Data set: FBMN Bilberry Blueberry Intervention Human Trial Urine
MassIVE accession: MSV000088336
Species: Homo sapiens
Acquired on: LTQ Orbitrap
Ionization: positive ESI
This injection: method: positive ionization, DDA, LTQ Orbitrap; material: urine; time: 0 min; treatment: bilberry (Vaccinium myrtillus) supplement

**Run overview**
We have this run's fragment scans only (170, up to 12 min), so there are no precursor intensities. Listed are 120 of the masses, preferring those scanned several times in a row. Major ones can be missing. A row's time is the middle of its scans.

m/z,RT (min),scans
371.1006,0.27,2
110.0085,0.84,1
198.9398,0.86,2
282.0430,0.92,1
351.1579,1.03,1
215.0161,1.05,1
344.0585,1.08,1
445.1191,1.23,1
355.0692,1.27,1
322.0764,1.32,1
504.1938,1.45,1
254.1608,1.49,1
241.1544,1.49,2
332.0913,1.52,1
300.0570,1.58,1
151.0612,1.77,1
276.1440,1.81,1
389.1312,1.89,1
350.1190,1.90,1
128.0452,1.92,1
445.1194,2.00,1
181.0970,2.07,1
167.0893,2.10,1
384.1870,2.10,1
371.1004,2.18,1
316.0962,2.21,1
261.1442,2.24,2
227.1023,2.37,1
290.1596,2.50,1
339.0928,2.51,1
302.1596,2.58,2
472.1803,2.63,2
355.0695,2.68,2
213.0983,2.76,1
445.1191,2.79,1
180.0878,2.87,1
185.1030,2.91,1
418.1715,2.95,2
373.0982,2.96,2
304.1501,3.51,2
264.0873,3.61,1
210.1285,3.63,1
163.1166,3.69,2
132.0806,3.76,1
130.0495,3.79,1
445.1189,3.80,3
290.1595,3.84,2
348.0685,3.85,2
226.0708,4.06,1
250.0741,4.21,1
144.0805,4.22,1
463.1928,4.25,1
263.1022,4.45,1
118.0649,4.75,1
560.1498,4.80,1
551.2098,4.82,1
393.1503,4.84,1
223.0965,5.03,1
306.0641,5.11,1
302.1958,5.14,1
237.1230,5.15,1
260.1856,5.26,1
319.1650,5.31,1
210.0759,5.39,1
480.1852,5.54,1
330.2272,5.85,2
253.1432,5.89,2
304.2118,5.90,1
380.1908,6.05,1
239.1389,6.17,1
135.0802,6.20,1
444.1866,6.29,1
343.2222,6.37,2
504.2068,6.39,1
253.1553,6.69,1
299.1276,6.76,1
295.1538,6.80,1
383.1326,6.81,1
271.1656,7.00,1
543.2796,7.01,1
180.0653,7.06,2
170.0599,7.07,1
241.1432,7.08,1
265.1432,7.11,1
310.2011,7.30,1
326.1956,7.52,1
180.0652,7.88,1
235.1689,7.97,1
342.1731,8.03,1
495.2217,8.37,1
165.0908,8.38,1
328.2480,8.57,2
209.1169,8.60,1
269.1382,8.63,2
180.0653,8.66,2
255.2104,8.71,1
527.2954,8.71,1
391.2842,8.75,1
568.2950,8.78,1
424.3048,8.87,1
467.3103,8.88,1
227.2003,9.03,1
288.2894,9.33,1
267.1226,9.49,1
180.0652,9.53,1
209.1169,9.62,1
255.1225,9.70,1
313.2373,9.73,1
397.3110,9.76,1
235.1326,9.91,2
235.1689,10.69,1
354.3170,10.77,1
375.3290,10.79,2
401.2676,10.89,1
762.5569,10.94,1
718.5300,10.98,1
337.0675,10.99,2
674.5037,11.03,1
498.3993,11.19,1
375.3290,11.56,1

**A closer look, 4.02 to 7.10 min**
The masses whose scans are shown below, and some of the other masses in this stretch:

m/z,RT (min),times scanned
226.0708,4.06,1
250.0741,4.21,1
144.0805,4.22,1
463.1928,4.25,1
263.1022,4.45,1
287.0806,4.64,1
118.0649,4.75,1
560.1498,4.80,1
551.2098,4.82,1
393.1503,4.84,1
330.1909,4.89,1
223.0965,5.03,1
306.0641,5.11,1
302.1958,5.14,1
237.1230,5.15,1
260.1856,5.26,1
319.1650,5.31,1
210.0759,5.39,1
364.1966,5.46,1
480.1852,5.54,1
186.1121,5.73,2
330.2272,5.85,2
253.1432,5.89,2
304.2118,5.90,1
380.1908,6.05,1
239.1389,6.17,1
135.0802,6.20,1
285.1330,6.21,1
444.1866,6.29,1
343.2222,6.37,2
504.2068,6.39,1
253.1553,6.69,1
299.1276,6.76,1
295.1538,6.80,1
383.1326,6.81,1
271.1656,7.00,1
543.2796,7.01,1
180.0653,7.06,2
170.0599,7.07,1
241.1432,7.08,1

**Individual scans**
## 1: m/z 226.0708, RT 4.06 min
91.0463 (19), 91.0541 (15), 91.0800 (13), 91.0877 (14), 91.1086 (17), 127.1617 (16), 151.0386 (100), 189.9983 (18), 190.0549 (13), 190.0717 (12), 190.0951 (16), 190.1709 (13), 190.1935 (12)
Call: Ion formula probably C10H12NO5+. Much of the strong signal is not assigned to this ion.

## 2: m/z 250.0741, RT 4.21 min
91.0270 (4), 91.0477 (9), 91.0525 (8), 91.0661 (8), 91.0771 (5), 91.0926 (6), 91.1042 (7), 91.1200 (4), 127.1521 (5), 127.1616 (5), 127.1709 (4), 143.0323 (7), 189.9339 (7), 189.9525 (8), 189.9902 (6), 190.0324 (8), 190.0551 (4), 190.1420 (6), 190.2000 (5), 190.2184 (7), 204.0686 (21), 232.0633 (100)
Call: Ion formula probably C9H16NO5S+. Confidence 0.64.
Annotated peaks: 204.0686: C8H14NO3S+ (CH2O2 lost); 232.0633: C9H14NO4S+ (H2O lost)

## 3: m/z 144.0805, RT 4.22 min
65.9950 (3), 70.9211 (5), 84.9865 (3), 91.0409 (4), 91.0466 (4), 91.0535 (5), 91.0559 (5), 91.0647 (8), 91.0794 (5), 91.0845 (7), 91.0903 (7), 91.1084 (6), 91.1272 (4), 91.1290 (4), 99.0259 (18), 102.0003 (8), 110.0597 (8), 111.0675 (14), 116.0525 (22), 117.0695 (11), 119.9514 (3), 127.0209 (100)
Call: Mass differences fit HCN to 117.0695. No formula scored well. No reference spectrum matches.

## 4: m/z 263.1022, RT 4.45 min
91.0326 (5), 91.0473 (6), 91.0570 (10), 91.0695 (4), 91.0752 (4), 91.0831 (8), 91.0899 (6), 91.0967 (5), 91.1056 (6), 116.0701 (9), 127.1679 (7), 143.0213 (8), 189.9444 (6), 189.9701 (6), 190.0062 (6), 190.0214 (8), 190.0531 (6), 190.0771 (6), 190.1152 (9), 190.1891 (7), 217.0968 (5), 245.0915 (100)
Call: C13H15N2O4+; most likely C13H14N2O4 as [M+H]+. No structure assigned. Confidence 0.79.
Chance of each structure for C13H14N2O4 [M+H]+: Neothramycin A, COc1cc2c(cc1O)N=CC1CCC(O)N1C2=O: 10%; other: 90%
Annotated peaks: 116.0701: C5H10NO2+; 217.0968: C12H13N2O2+ (CH2O2 lost); 245.0915: C13H13N2O3+ (H2O lost)

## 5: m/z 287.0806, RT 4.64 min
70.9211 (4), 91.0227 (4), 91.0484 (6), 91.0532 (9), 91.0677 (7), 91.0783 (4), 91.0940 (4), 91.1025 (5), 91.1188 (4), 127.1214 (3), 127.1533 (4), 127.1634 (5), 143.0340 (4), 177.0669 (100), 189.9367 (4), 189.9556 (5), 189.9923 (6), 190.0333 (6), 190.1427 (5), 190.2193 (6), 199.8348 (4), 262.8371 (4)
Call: C9H21O6P2+; most likely C9H20O6P2 as [M+H]+. No structure assigned. Confidence 0.71.
Chance of each structure for C9H20O6P2 [M+H]+: CCC1(COP(C)(=O)OC)COP(C)(=O)OC1: 38%; other: 62%
Annotated peaks: 91.0532: C7H7+; 177.0669: C7H14O3P+

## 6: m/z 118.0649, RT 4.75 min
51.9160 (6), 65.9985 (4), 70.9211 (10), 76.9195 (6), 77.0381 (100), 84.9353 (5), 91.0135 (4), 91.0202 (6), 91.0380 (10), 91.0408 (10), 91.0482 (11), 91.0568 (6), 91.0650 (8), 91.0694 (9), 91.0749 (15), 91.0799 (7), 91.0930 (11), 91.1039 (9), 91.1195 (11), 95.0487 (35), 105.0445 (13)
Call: Ion formula probably C8H8N+. Much of the strong signal is not assigned to this ion.

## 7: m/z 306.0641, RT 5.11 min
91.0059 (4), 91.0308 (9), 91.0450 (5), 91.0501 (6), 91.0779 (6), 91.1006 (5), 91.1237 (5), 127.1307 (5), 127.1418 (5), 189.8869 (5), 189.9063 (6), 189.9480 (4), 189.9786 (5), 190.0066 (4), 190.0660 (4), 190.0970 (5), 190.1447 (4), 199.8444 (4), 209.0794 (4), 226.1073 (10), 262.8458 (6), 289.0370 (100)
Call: Mass differences fit NH3 to 289.0370, SO3 to 226.1073. Ranked ion formulas (unconfirmed): C14H13ClN3O3+, score 0.19. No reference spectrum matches.

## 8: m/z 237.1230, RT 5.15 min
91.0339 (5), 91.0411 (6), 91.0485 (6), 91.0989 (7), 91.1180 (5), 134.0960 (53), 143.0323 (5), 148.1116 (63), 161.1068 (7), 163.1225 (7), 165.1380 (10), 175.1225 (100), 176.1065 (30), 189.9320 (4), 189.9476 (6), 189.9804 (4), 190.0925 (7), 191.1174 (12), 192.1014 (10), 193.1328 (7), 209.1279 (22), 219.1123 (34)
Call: C12H17N2O3+; most likely C12H16N2O3 as [M+H]+. No structure assigned. Confidence 0.84.
Annotated peaks: 134.0960: C9H12N+; 148.1116: C10H14N+ (C2H3NO3 lost); 161.1068: C10H13N2+ (C2H4O3 lost); 163.1225: C10H15N2+ (C2H2O3 lost); 165.1380: C10H17N2+ (C2O3 lost); 175.1225: C11H15N2+ (CH2O3 lost); 176.1065: C11H14NO+ (CH3NO2 lost); 191.1174: C11H15N2O+ (CH2O2 lost); 192.1014: C11H14NO2+ (CH3NO lost); 193.1328: C11H17N2O+ (CO2 lost); 209.1279: C11H17N2O2+ (CO lost); 219.1123: C12H15N2O2+ (H2O lost)

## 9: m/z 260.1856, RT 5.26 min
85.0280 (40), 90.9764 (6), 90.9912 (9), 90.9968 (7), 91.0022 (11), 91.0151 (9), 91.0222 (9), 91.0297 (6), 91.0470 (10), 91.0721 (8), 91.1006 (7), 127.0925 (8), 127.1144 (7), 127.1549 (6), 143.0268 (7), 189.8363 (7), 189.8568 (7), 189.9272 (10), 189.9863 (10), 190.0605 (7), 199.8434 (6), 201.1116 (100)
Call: The ion is C13H26NO4+. Confidence 0.98.
Annotated peaks: 85.0280: C4H5O2+; 91.0022: C2H3O4+; 201.1116: C10H17O4+ (C3H9N lost)

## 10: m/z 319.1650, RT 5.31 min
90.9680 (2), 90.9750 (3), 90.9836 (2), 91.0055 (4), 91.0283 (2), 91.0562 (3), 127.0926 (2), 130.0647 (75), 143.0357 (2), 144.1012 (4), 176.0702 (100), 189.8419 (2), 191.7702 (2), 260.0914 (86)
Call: C17H23N2O4+; most likely C17H22N2O4 as [M+H]+. No structure assigned. Confidence 0.74.
Chance of each structure for C17H22N2O4 [M+H]+: C[N+](C)(C)CC(CC(=O)[O-])OC(=O)Cc1c[nH]c2ccccc12: 49%; other: 51%
Annotated peaks: 130.0647: C9H8N+; 176.0702: C10H10NO2+; 260.0914: C14H14NO4+ (C3H9N lost)

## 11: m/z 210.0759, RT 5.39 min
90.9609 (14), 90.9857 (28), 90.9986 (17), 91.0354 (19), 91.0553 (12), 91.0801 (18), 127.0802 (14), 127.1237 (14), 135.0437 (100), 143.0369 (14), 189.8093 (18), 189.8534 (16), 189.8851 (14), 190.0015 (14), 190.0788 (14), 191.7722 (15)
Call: C10H12NO4+; most likely C10H11NO4 as [M+H]+. No structure assigned. Much of the strong signal is not assigned to this ion.

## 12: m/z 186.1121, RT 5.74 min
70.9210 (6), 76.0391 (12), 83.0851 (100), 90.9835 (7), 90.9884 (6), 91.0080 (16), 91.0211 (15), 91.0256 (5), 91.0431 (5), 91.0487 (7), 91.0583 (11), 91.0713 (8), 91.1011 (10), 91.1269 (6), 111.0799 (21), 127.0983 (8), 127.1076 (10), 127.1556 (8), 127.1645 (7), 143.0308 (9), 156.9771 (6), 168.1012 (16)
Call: C9H16NO3+; most likely C9H15NO3 as [M+H]+. No structure assigned. Confidence 0.85. Likely class: Carboxylic acids and derivatives.
Annotated peaks: 76.0391: C2H6NO2+; 83.0851: C6H11+; 111.0799: C7H11O+ (C2H5NO2 lost); 168.1012: C9H14NO2+ (H2O lost)

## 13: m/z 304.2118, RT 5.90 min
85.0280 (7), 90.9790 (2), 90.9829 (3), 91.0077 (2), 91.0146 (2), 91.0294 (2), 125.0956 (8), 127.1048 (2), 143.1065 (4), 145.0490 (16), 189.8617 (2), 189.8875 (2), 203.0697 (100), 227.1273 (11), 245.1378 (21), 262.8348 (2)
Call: The ion is C15H30NO5+. This scan alone may not settle the call. Much of the strong signal is not assigned to this ion.

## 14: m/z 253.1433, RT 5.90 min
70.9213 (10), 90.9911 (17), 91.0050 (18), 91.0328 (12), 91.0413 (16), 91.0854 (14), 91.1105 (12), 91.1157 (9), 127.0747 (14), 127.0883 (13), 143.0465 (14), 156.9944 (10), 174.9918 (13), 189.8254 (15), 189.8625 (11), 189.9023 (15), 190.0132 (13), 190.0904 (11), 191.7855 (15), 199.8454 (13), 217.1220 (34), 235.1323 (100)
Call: Ion formula probably C14H21O4+. Much of the strong signal is not assigned to this ion.

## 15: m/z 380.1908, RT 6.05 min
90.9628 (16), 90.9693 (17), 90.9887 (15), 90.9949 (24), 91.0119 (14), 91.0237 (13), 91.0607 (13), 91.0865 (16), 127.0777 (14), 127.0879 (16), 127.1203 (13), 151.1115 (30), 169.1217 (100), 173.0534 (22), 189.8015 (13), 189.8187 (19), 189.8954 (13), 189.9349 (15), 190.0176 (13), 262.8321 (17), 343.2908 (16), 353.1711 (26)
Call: Ion formula probably C16H30NO9+. Much of the strong signal is not assigned to this ion.

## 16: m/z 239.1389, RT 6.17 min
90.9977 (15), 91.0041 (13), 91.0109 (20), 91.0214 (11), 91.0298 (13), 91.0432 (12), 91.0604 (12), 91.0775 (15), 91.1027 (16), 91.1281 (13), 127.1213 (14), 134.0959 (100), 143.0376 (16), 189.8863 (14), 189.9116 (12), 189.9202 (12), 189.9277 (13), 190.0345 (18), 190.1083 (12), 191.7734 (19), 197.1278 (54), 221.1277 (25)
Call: Ion formula probably C12H19N2O3+. Much of the strong signal is not assigned to this ion.

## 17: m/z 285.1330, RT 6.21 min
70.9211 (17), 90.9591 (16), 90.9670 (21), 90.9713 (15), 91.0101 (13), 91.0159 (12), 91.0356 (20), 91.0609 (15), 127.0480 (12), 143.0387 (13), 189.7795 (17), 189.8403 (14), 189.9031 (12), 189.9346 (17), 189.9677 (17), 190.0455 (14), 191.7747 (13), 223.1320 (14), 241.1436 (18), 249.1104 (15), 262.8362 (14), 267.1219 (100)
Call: The ion is C14H21O6+. Much of the strong signal is not assigned to this ion.

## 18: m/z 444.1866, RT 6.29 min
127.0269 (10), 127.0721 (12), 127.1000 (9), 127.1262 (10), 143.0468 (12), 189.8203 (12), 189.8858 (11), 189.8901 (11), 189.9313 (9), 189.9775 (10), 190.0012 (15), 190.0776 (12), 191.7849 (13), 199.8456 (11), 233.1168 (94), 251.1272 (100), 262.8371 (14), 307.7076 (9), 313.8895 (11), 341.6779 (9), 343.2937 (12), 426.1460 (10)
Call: Ion formula probably C20H30NO10+. Confidence 0.65.
Annotated peaks: 190.0776: C15H10+•; 233.1168: C14H17O3+; 251.1272: C14H19O4+

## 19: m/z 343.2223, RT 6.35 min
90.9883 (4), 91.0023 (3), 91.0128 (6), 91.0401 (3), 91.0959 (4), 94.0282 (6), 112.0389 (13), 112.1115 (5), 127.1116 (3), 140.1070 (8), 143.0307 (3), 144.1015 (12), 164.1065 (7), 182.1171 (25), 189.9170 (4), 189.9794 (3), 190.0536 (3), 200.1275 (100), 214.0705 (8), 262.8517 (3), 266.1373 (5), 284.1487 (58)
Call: C17H31N2O5+; most likely C17H30N2O5 as [M+H]+. No structure assigned. Confidence 0.72. Likely class: Fatty Acyls.
Annotated peaks: 94.0282: C5H4NO+; 112.0389: C5H6NO2+; 112.1115: C7H14N+; 140.1070: C8H14NO+; 144.1015: C7H14NO2+; 164.1065: C10H14NO+; 182.1171: C10H16NO2+; 200.1275: C10H18NO3+; 214.0705: C9H12NO5+; 266.1373: C14H20NO4+; 284.1487: C14H22NO5+ (C3H9N lost)

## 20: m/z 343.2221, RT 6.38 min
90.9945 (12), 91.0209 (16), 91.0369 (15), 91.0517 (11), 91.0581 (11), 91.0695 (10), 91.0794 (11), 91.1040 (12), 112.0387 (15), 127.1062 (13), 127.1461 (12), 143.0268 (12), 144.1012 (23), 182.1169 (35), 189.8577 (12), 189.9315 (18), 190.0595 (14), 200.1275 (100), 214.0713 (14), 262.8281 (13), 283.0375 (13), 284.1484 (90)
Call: Mass differences fit C3H9N to 284.1484. Ranked ion formulas (unconfirmed): C17H31N2O5+, score 0.19. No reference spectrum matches.

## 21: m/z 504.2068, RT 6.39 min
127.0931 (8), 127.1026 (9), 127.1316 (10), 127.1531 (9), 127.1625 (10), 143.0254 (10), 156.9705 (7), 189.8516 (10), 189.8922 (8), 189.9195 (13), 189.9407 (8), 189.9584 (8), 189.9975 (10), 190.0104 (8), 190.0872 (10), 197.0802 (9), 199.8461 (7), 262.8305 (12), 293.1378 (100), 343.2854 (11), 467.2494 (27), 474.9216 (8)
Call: Ion formula probably C22H34NO12+. Confidence 0.68.
Annotated peaks: 189.9975: C5H4NO7+; 197.0802: C10H13O4+; 293.1378: C16H21O5+

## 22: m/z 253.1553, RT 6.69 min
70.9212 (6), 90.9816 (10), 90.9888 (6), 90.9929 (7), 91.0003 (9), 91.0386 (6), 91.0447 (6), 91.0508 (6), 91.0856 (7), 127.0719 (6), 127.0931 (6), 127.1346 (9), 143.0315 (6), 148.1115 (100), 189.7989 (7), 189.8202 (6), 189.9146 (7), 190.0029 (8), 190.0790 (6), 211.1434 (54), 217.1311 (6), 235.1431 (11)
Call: Ion formula probably C13H21N2O3+. This scan alone may not settle the call. Confidence 0.61.
Annotated peaks: 91.0386: C3H7O3+; 91.0508: C2H7N2O2+; 91.0856: C3H11N2O+; 148.1115: C10H14N+; 211.1434: C11H19N2O2+ (C2H2O lost); 235.1431: C13H19N2O2+ (H2O lost)

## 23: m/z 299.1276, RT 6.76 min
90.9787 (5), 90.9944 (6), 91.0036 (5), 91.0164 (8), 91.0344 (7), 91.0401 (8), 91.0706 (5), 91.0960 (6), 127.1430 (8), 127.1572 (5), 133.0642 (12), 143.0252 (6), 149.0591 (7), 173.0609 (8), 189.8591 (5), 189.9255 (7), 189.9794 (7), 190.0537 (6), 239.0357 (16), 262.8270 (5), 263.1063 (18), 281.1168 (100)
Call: C18H19O4+; most likely C18H18O4 as [M+H]+. No structure assigned. Confidence 0.72.
Annotated peaks: 133.0642: C9H9O+; 149.0591: C9H9O2+; 263.1063: C18H15O2+ (2 H2O lost); 281.1168: C18H17O3+ (H2O lost)

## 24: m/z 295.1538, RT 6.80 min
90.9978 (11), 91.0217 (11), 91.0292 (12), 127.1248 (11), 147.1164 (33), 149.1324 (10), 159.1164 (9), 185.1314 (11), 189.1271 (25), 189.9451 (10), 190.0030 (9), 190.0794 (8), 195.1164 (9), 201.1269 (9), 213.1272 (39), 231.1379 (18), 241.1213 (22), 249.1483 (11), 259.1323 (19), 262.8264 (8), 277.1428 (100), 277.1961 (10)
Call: C16H23O5+; most likely C16H22O5 as [M+H]+. No structure assigned. Confidence 0.83.
Annotated peaks: 147.1164: C11H15+; 149.1324: C11H17+; 159.1164: C12H15+; 185.1314: C14H17+; 189.1271: C13H17O+; 195.1164: C15H15+; 201.1269: C14H17O+ (C2H6O4 lost); 213.1272: C15H17O+; 231.1379: C15H19O2+ (CH2O2 + H2O lost); 241.1213: C16H17O2+ (3 H2O lost); 249.1483: C15H21O3+ (CH2O2 lost); 259.1323: C16H19O3+ (2 H2O lost); 277.1428: C16H21O4+ (H2O lost)

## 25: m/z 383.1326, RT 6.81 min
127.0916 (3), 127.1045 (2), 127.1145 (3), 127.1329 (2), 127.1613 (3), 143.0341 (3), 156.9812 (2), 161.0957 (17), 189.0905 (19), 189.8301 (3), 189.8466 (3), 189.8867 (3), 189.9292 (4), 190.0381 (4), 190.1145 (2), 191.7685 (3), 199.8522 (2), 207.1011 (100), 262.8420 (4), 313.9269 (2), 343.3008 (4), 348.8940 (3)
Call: Ion formula probably C18H23O9+. Confidence 0.67. Likely class: Organooxygen compounds.
Chance of each structure for C18H22O9 [M+H]+: COc1ccc(C=CC(=O)C(C)OC2OC(C(=O)O)C(O)C(O)C2O)cc1: 10%; other: 90%
Annotated peaks: 161.0957: C11H13O+; 189.0905: C12H13O2+; 207.1011: C12H15O3+

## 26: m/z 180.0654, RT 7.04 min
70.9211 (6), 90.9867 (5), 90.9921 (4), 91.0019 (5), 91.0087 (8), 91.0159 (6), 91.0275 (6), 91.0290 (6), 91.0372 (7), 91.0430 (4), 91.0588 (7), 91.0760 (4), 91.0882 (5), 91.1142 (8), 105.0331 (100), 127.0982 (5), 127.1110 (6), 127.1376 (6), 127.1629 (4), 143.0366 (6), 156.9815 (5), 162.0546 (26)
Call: Tentatively Hippuric acid, O=C(O)CNC(=O)c1ccccc1 or a related isomer (C9H9NO3, [M+H]+). Confidence 0.62.
Annotated peaks: 105.0331: C7H5O+ (C2H5NO2 lost); 162.0546: C9H8NO2+ (H2O lost)

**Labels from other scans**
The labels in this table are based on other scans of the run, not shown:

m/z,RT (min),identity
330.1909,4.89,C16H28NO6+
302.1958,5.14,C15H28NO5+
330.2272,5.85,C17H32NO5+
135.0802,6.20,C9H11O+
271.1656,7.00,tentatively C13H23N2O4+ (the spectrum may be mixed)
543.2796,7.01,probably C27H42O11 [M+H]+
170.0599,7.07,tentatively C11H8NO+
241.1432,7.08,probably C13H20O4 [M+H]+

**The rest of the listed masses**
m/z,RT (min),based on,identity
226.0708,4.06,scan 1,tentatively C10H12NO5+ (the spectrum may be mixed)
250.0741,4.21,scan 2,tentatively C9H16NO5S+
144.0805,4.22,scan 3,no label
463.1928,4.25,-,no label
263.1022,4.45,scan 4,probably C13H14N2O4 [M+H]+
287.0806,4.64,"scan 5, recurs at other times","probably C9H20O6P2 [M+H]+ (perhaps background, or a peak's tail)"
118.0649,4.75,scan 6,tentatively C8H8N+ (the spectrum may be mixed)
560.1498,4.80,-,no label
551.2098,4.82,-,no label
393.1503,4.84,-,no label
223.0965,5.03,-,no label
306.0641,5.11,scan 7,no label
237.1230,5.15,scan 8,probably C12H16N2O3 [M+H]+
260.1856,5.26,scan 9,C13H26NO4+
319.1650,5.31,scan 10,probably C17H22N2O4 [M+H]+
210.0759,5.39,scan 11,probably C10H11NO4 [M+H]+ (the spectrum may be mixed)
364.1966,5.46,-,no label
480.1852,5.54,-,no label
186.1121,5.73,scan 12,probably C9H15NO3 [M+H]+
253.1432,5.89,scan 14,tentatively C14H21O4+ (the spectrum may be mixed)
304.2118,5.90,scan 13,probably C15H30NO5+ (the spectrum may be mixed)
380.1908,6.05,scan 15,tentatively C16H30NO9+ (the spectrum may be mixed)
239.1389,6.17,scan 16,tentatively C12H19N2O3+ (the spectrum may be mixed)
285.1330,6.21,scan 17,probably C14H21O6+ (the spectrum may be mixed)
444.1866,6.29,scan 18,tentatively C20H30NO10+
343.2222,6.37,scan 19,probably C17H30N2O5 [M+H]+
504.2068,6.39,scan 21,tentatively C22H34NO12+
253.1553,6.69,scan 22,tentatively C13H21N2O3+
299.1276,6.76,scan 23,probably C18H18O4 [M+H]+
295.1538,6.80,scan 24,probably C16H22O5 [M+H]+
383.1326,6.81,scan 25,tentatively C18H23O9+
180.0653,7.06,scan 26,"tentatively Hippuric acid or an isomer, C9H9NO3 [M+H]+"